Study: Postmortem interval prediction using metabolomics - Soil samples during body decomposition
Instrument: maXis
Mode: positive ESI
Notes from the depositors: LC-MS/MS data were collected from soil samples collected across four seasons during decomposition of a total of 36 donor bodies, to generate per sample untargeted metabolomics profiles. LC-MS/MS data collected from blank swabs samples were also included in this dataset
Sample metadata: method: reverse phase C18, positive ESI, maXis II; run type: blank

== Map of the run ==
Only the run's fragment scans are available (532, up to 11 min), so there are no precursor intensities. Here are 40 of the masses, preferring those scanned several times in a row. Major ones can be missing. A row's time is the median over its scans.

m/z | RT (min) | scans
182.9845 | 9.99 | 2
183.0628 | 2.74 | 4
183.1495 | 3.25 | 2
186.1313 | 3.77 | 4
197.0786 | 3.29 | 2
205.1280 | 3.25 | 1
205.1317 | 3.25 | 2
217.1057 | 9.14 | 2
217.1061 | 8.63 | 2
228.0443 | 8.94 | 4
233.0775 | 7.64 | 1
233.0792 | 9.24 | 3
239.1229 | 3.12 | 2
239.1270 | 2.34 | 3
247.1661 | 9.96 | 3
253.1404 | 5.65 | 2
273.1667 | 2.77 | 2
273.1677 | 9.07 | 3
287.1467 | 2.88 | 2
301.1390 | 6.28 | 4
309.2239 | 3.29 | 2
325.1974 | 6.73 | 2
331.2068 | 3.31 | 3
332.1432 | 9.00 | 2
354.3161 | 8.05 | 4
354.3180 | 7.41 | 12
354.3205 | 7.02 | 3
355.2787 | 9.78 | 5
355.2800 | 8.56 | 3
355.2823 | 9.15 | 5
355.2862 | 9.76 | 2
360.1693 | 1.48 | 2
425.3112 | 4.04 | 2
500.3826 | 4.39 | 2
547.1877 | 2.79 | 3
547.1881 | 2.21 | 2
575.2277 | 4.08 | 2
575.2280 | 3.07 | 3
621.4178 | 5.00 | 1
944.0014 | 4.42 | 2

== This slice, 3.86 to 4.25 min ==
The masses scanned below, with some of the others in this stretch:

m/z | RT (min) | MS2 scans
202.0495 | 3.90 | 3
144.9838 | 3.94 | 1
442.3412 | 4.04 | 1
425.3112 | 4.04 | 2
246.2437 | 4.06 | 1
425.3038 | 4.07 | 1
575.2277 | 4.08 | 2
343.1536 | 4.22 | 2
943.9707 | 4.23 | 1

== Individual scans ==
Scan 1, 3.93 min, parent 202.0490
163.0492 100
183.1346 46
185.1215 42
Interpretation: Tentative composition C9H9NNaO3+. Another ion of the same compound would help confirm this.

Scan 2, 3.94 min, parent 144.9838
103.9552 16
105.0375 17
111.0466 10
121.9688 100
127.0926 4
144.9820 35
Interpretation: Ion formula C5H2N2NaS+; adduct and structure open. A better scan would help confirm this. Much of the strong signal is not assigned to this ion.

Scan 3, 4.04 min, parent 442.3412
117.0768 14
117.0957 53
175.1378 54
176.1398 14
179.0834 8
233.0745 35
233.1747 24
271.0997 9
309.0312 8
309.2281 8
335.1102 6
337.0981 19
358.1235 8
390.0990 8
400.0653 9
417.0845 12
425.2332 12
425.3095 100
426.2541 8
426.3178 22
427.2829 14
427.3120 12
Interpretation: Tentative composition C21H48NO8+. Another ion of the same compound would help confirm this.

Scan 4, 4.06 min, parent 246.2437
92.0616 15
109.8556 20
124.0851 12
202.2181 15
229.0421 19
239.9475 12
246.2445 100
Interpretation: Tentative composition C14H32NO2+. A better scan would help confirm this.

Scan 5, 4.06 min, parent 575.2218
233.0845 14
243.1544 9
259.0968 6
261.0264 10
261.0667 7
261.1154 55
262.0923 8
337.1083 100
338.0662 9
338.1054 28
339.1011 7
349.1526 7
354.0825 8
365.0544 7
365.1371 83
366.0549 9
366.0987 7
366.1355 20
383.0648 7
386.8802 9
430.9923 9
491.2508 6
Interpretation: C31H36NaO9+; most likely C31H36O9 as [M+Na]+. No structure assigned.
Peak assignments:
  243.1544 C11H24NaO4+
  261.0264 C9H9O9+

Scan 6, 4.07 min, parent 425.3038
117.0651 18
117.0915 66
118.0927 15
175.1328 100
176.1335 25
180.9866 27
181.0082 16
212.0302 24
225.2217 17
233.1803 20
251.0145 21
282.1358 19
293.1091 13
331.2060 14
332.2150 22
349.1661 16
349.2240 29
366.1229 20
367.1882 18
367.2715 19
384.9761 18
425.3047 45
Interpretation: Tentative composition C28H41O3+. A better scan would help confirm this. Much of the strong signal is not assigned to this ion.

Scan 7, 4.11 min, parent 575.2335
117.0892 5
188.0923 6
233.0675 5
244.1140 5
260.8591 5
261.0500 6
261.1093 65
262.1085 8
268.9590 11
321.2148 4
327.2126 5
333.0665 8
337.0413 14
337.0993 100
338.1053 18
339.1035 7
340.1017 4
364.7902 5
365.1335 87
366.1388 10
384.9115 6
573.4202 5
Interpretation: Candidate ion formulas, none certain: C28H39N4O5S2+, score 0.26. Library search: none.

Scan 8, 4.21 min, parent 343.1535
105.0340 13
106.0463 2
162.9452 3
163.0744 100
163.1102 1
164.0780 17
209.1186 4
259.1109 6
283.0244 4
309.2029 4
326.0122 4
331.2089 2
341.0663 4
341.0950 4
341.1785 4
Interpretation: [M+H]+ of C20H22O5; probably Di(propylene glycol) dibenzoate, CC(COCC(C)OC(=O)c1ccccc1)OC(=O)c1ccccc1 or a near isomer. A better scan would help confirm this.
Peak assignments:
  105.0340 C7H5O+
  163.0744 C10H11O2+ loss of C10H12O3
  259.1109 C19H15O+
Candidates for C20H22O5 [M+H]+, with the chance of each:
  Di(propylene glycol) dibenzoate, CC(COCC(C)OC(=O)c1ccccc1)OC(=O)c1ccccc1, p=0.38
  3-(3-benzoyloxypropoxy)propyl benzoate, O=C(OCCCOCCCOC(=O)c1ccccc1)c1ccccc1, p=0.06
  2-(2-benzoyloxypropoxy)propyl benzoate, CC(COC(=O)c1ccccc1)OCC(C)OC(=O)c1ccccc1, p=0.06
  not listed, p=0.50

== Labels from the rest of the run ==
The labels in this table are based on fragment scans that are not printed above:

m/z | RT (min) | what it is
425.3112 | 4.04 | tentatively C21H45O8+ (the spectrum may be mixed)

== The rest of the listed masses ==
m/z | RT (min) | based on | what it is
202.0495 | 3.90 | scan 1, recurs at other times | tentatively C9H9NNaO3+ (perhaps background, or a peak's tail)
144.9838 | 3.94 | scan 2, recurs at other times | probably C5H2N2NaS+ (the spectrum may be mixed) (perhaps background, or a peak's tail)
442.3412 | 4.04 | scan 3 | tentatively C21H48NO8+
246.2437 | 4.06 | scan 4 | tentatively C14H32NO2+
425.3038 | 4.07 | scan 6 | tentatively C28H41O3+ (the spectrum may be mixed)
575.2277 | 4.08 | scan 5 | probably C31H36O9 [M+Na]+
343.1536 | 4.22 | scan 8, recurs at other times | likely Di(propylene glycol) dibenzoate or an isomer, C20H22O5 [M+H]+, usually a lab contaminant (perhaps background, or a peak's tail)
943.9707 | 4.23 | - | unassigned